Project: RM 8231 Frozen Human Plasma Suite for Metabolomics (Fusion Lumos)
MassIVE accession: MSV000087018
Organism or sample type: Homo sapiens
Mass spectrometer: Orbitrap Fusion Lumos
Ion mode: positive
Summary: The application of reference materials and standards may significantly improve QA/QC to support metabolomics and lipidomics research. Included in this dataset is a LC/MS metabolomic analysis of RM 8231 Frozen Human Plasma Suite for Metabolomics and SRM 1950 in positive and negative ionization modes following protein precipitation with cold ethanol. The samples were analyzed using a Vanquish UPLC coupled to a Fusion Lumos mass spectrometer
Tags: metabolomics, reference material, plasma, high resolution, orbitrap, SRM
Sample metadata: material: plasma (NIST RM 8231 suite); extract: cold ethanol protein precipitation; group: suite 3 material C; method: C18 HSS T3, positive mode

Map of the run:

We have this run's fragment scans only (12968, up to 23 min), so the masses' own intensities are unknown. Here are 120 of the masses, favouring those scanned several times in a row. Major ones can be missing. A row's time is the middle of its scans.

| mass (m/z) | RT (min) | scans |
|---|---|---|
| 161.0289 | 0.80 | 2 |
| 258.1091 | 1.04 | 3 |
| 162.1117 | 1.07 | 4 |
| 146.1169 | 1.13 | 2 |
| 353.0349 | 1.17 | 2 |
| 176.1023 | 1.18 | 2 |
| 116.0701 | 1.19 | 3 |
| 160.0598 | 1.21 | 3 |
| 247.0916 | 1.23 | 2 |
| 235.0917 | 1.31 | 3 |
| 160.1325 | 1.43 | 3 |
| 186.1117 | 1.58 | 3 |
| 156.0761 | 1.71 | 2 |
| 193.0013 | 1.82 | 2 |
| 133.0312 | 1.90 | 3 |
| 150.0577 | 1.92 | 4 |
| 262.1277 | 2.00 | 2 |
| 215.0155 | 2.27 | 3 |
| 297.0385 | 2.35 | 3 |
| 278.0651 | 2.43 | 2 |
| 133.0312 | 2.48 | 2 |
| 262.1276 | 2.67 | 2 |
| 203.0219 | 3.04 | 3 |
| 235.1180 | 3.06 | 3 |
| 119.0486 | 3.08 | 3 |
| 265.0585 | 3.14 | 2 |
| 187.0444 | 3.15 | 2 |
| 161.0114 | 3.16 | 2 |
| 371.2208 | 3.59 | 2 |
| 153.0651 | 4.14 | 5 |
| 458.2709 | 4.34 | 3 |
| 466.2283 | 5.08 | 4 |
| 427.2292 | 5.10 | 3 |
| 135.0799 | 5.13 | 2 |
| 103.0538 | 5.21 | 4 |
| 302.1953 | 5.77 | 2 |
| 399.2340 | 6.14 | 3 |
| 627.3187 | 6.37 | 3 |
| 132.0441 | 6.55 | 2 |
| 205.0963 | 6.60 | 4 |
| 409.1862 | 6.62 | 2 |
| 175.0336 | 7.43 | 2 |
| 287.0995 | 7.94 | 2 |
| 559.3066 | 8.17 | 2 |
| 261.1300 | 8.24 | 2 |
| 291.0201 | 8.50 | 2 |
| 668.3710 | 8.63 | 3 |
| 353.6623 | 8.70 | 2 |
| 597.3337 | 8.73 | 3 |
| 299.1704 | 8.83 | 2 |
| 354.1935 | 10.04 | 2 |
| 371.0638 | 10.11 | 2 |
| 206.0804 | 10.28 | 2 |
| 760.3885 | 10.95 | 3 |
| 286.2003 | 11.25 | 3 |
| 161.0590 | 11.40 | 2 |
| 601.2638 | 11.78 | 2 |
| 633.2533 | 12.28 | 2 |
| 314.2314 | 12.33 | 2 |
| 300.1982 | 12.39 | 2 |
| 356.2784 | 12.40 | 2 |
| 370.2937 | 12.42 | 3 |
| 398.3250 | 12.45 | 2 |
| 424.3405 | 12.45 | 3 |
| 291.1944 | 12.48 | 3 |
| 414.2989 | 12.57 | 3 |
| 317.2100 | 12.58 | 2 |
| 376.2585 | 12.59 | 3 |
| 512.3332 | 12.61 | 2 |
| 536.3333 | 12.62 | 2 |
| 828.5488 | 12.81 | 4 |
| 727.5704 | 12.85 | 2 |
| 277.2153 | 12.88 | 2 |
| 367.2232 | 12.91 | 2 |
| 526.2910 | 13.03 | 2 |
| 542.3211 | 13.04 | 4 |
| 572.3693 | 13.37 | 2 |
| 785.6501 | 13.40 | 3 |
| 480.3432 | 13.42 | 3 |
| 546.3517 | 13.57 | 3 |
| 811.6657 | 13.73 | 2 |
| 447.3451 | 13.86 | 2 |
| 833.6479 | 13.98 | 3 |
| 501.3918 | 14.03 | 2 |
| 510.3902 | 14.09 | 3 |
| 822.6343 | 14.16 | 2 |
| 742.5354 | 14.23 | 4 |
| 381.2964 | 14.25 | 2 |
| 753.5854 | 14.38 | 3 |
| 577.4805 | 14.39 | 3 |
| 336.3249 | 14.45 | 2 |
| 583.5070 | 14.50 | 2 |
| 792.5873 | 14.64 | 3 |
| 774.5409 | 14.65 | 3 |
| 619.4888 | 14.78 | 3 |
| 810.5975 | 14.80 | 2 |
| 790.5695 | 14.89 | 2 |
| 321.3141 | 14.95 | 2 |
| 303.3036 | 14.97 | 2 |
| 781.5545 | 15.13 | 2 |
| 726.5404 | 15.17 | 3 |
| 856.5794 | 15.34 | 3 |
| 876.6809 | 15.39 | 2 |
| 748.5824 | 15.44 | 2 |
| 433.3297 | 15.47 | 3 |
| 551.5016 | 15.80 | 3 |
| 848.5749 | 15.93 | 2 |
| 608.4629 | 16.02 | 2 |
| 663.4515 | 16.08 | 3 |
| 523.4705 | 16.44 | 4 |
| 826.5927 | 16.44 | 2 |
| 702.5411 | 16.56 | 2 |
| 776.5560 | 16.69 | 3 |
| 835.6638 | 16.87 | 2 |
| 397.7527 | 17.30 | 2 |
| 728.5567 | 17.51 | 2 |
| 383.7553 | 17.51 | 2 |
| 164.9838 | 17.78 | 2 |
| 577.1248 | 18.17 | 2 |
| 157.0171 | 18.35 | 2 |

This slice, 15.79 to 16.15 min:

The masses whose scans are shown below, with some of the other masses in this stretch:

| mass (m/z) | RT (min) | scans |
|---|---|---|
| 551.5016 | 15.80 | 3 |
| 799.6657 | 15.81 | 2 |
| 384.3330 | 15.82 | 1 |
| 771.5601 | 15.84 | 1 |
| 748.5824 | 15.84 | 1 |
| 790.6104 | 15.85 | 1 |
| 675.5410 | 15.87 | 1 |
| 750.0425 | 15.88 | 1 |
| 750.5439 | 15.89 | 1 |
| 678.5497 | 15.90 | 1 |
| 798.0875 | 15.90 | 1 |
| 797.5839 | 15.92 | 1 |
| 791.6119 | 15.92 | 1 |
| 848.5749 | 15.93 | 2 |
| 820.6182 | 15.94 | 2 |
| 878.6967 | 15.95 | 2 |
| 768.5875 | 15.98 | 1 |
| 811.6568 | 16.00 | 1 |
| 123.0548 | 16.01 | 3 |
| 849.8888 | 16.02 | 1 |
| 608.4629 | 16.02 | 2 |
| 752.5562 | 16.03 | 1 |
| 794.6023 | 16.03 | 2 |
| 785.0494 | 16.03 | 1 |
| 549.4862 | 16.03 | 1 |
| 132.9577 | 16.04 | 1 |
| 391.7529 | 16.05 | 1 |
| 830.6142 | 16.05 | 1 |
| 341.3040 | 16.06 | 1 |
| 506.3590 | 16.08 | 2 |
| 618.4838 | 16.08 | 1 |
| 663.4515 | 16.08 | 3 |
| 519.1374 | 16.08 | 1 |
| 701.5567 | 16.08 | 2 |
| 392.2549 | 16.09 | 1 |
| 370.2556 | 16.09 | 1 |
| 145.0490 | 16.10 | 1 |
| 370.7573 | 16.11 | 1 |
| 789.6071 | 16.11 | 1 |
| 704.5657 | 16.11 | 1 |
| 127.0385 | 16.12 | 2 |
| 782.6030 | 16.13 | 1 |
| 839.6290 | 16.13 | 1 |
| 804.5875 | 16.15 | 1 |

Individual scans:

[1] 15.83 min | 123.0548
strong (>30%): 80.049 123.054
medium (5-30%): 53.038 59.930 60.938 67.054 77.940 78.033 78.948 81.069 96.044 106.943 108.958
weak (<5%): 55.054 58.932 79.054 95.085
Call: Best structure, with high confidence: Nicotinamide, NC(=O)c1cccnc1 (C6H6N2O, [M+H]+). (p = 0.97). Likely class: Pyridines and derivatives.
Chance of each structure for C6H6N2O [M+H]+: Nicotinamide, NC(=O)c1cccnc1 (97%) | something else (3%)
Peak assignments: m/z 53.038 C4H5+ | m/z 55.054 C4H7+ | m/z 67.054 C5H7+ | m/z 78.033 C5H4N+ | m/z 80.049 C5H6N+ | m/z 96.044 C5H6NO+ | m/z 123.054 C6H7N2O+ precursor

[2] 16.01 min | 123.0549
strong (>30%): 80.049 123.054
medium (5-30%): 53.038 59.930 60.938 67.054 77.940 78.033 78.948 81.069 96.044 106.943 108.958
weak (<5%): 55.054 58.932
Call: Best structure, with high confidence: Nicotinamide, NC(=O)c1cccnc1 (C6H6N2O, [M+H]+). (p = 0.97). Likely class: Pyridines and derivatives.
Chance of each structure for C6H6N2O [M+H]+: Nicotinamide, NC(=O)c1cccnc1 (97%) | something else (3%)
Peak assignments: m/z 53.038 C4H5+ | m/z 55.054 C4H7+ | m/z 67.054 C5H7+ | m/z 78.033 C5H4N+ | m/z 80.049 C5H6N+ | m/z 96.044 C5H6NO+ | m/z 123.054 C6H7N2O+ precursor

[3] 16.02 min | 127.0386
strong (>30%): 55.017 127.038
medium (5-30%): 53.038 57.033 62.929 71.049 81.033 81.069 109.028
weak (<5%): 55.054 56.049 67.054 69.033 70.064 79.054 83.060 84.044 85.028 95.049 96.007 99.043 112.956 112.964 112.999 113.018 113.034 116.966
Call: Ion formula C6H7O3+; adduct and structure open. (p = 0.99).
Peak assignments: m/z 53.038 C4H5+ | m/z 55.017 C3H3O+ | m/z 55.054 C4H7+ | m/z 57.033 C3H5O+ | m/z 69.033 C4H5O+ | m/z 71.049 C4H7O+ | m/z 81.033 C5H5O+ | m/z 85.028 C4H5O2+ | m/z 99.043 C5H7O2+ | m/z 109.028 C6H5O2+ | m/z 127.038 C6H7O3+ precursor

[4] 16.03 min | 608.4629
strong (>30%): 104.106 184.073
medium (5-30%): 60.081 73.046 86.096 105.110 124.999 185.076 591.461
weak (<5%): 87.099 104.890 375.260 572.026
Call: LPC 24:0, C32H66NO7P, [M+H]+; lysophosphatidylcholine by its class-specific fragments. Branching and the place of the chain on the backbone are not determined.
Peak assignments: m/z 60.081 C3H10N+ | m/z 86.096 C5H12N+ | m/z 104.106 C5H14NO+ | m/z 124.999 C2H6O4P+ | m/z 184.073 C5H15NO4P+

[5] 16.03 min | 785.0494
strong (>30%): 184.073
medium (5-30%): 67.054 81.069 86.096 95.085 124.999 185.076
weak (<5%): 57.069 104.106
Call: By mass alone: 95.085 C7H11+, 86.096 C5H12N+, 81.069 C6H9+, 67.054 C5H7+.

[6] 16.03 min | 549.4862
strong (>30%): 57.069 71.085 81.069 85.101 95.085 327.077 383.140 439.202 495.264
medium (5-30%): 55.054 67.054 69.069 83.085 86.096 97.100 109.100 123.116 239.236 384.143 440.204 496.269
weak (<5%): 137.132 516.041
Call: Ion formula C35H65O4+; adduct and structure open. (p = 0.97).
Peak assignments: m/z 55.054 C4H7+ | m/z 57.069 C4H9+ | m/z 67.054 C5H7+ | m/z 69.069 C5H9+ | m/z 71.085 C5H11+ | m/z 81.069 C6H9+ | m/z 83.085 C6H11+ | m/z 85.101 C6H13+ | m/z 95.085 C7H11+ | m/z 97.100 C7H13+ | m/z 109.100 C8H13+ | m/z 123.116 C9H15+ | m/z 137.132 C10H17+ | m/z 239.236 C16H31O+

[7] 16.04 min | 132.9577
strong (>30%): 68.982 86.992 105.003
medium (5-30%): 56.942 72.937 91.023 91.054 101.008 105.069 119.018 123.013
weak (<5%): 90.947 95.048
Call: No confident match or formula.

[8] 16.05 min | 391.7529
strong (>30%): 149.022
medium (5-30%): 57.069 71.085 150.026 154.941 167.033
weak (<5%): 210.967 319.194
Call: By mass alone: 71.085 C5H11+, 57.069 C4H9+.

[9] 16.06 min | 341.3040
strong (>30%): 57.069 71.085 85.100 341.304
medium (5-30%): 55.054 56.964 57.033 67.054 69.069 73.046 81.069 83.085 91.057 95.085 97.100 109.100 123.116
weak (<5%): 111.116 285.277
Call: Ion formula C21H41O3+; adduct and structure open. (p = 1.00). Likely class: Glycerolipids. May be an in-source fragment.
Peak assignments: m/z 55.054 C4H7+ | m/z 57.033 C3H5O+ | m/z 57.069 C4H9+ | m/z 67.054 C5H7+ | m/z 69.069 C5H9+ | m/z 71.085 C5H11+ | m/z 81.069 C6H9+ | m/z 83.085 C6H11+ | m/z 85.100 C6H13+ | m/z 95.085 C7H11+ | m/z 97.100 C7H13+ | m/z 109.100 C8H13+ | m/z 111.116 C8H15+ | m/z 123.116 C9H15+ | m/z 285.277 C18H37O2+ | m/z 341.304 C21H41O3+ precursor

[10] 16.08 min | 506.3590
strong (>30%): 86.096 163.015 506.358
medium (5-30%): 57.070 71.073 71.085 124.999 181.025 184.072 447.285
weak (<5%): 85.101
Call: Ion formula C26H53NO6P+; adduct and structure open. (p = 1.00). Likely class: Glycerophospholipids.
Peak assignments: m/z 57.070 C4H9+ | m/z 71.085 C5H11+ | m/z 85.101 C6H13+ | m/z 86.096 C5H12N+ | m/z 124.999 C2H6O4P+ | m/z 163.015 C5H8O4P+ | m/z 181.025 C5H10O5P+ | m/z 184.072 C5H15NO4P+ | m/z 447.285 C23H44O6P+ | m/z 506.358 C26H53NO6P+ precursor

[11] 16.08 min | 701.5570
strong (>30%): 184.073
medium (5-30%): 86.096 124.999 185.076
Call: [M+H]+ of SM 34:2;O2, C39H77N2O6P (rule-based lipid annotation). Only the total of carbons and double bonds is known.
Peak assignments: m/z 86.096 C5H12N+ | m/z 124.999 C2H6O4P+ | m/z 184.073 C5H15NO4P+

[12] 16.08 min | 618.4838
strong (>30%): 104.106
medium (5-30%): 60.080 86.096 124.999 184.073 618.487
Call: Ion formula C34H69NO6P+; adduct and structure open. (p = 0.91). Likely class: Glycerophospholipids.
Peak assignments: m/z 60.080 C3H10N+ | m/z 86.096 C5H12N+ | m/z 104.106 C5H14NO+ | m/z 124.999 C2H6O4P+ | m/z 184.073 C5H15NO4P+ | m/z 618.487 C34H69NO6P+ precursor

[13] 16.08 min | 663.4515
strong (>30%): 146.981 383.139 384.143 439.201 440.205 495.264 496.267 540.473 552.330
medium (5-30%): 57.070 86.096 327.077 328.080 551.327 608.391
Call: Best ion formula, uncertain: C42H64O4P+. A better scan would help confirm this. Some main peaks are unassigned, so the spectrum may be mixed.

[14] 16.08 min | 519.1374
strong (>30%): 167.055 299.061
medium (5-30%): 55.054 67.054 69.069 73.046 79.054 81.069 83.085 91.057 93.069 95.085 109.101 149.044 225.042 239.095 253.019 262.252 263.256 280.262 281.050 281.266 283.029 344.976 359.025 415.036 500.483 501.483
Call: By mass alone: 109.101 C8H13+, 95.085 C7H11+, 93.069 C7H9+, 83.085 C6H11+, 81.069 C6H9+, 79.054 C6H7+, 69.069 C5H9+, 67.054 C5H7+, 55.054 C4H7+.

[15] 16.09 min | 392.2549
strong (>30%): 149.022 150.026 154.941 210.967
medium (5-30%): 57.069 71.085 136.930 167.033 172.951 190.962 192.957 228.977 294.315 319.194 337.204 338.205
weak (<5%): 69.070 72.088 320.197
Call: By mass alone: 71.085 C5H11+, 57.069 C4H9+.

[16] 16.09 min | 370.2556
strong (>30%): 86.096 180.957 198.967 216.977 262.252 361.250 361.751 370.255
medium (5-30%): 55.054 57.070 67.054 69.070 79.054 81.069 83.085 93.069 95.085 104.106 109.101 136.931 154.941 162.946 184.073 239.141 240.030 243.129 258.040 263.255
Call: Best ion formula, uncertain: C20H36NO5+. Some main peaks are unassigned, so the spectrum may be mixed.

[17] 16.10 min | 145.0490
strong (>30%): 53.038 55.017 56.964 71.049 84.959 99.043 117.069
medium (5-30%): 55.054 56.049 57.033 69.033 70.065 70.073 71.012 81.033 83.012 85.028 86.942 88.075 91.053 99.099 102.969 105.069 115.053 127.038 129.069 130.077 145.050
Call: Ion formula C6H9O4+; adduct and structure open. (p = 0.99).
Peak assignments: m/z 53.038 C4H5+ | m/z 55.017 C3H3O+ | m/z 55.054 C4H7+ | m/z 57.033 C3H5O+ | m/z 69.033 C4H5O+ | m/z 71.012 C3H3O2+ | m/z 71.049 C4H7O+ | m/z 81.033 C5H5O+ | m/z 83.012 C4H3O2+ | m/z 85.028 C4H5O2+ | m/z 99.043 C5H7O2+ | m/z 127.038 C6H7O3+ | m/z 145.050 C6H9O4+ precursor

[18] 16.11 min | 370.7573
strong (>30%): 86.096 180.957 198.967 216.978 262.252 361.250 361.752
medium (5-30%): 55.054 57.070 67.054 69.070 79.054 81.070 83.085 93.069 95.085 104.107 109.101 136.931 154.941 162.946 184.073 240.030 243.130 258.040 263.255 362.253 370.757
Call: By mass alone: 109.101 C8H13+, 104.107 C5H14NO+, 95.085 C7H11+, 93.069 C7H9+, 86.096 C5H12N+, 83.085 C6H11+, 81.070 C6H9+, 79.054 C6H7+, 69.070 C5H9+, 67.054 C5H7+, 57.070 C4H9+, 55.054 C4H7+. Possible markers: 104.107 (choline).

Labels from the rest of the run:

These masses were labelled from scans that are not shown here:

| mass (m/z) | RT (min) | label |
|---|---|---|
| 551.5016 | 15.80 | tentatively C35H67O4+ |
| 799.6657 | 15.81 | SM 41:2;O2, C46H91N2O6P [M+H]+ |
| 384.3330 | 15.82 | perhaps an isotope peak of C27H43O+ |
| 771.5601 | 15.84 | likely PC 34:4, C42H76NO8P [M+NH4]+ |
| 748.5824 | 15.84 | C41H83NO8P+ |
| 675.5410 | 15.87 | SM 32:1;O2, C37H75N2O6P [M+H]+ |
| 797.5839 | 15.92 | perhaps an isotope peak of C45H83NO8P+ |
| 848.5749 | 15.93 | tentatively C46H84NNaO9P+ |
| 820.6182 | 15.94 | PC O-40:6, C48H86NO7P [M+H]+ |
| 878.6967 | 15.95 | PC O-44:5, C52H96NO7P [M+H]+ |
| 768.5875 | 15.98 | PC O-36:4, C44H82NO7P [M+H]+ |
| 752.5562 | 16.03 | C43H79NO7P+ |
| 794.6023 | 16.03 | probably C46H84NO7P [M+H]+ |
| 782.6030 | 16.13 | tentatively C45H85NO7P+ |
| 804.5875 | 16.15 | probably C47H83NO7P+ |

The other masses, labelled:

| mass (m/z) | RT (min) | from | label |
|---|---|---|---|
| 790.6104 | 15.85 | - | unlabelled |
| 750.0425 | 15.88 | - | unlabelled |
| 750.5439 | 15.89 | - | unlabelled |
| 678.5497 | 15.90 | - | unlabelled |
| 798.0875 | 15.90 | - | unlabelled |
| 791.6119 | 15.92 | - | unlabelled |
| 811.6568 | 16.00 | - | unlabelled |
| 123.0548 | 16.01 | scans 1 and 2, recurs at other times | Nicotinamide, C6H6N2O [M+H]+ (perhaps background, or a peak's tail) |
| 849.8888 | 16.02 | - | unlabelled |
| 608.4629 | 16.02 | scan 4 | LPC 24:0, C32H66NO7P [M+H]+ |
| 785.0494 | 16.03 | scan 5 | unlabelled |
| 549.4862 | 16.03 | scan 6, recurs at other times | C35H65O4+ (perhaps background, or a peak's tail) |
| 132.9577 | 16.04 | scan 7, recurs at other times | unlabelled (perhaps background, or a peak's tail) |
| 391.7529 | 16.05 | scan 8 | unlabelled |
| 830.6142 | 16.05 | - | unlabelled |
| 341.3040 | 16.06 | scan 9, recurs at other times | C21H41O3+ (perhaps background, or a peak's tail) |
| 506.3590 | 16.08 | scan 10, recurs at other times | C26H53NO6P+ (perhaps background, or a peak's tail) |
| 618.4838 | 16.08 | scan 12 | C34H69NO6P+ |
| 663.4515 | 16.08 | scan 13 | tentatively C42H64O4P+ (the spectrum may be mixed) |
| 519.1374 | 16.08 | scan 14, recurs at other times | unlabelled (perhaps background, or a peak's tail) |
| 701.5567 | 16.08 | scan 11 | SM 34:2;O2, C39H77N2O6P [M+H]+ |
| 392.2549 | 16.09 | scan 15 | unlabelled |
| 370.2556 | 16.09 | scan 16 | tentatively C20H36NO5+ (the spectrum may be mixed) |
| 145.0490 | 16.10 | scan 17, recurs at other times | C6H9O4+ (perhaps background, or a peak's tail) |
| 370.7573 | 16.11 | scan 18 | unlabelled |
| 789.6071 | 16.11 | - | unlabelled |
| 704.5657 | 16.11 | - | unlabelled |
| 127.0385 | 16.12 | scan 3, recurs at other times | C6H7O3+ (perhaps background, or a peak's tail) |
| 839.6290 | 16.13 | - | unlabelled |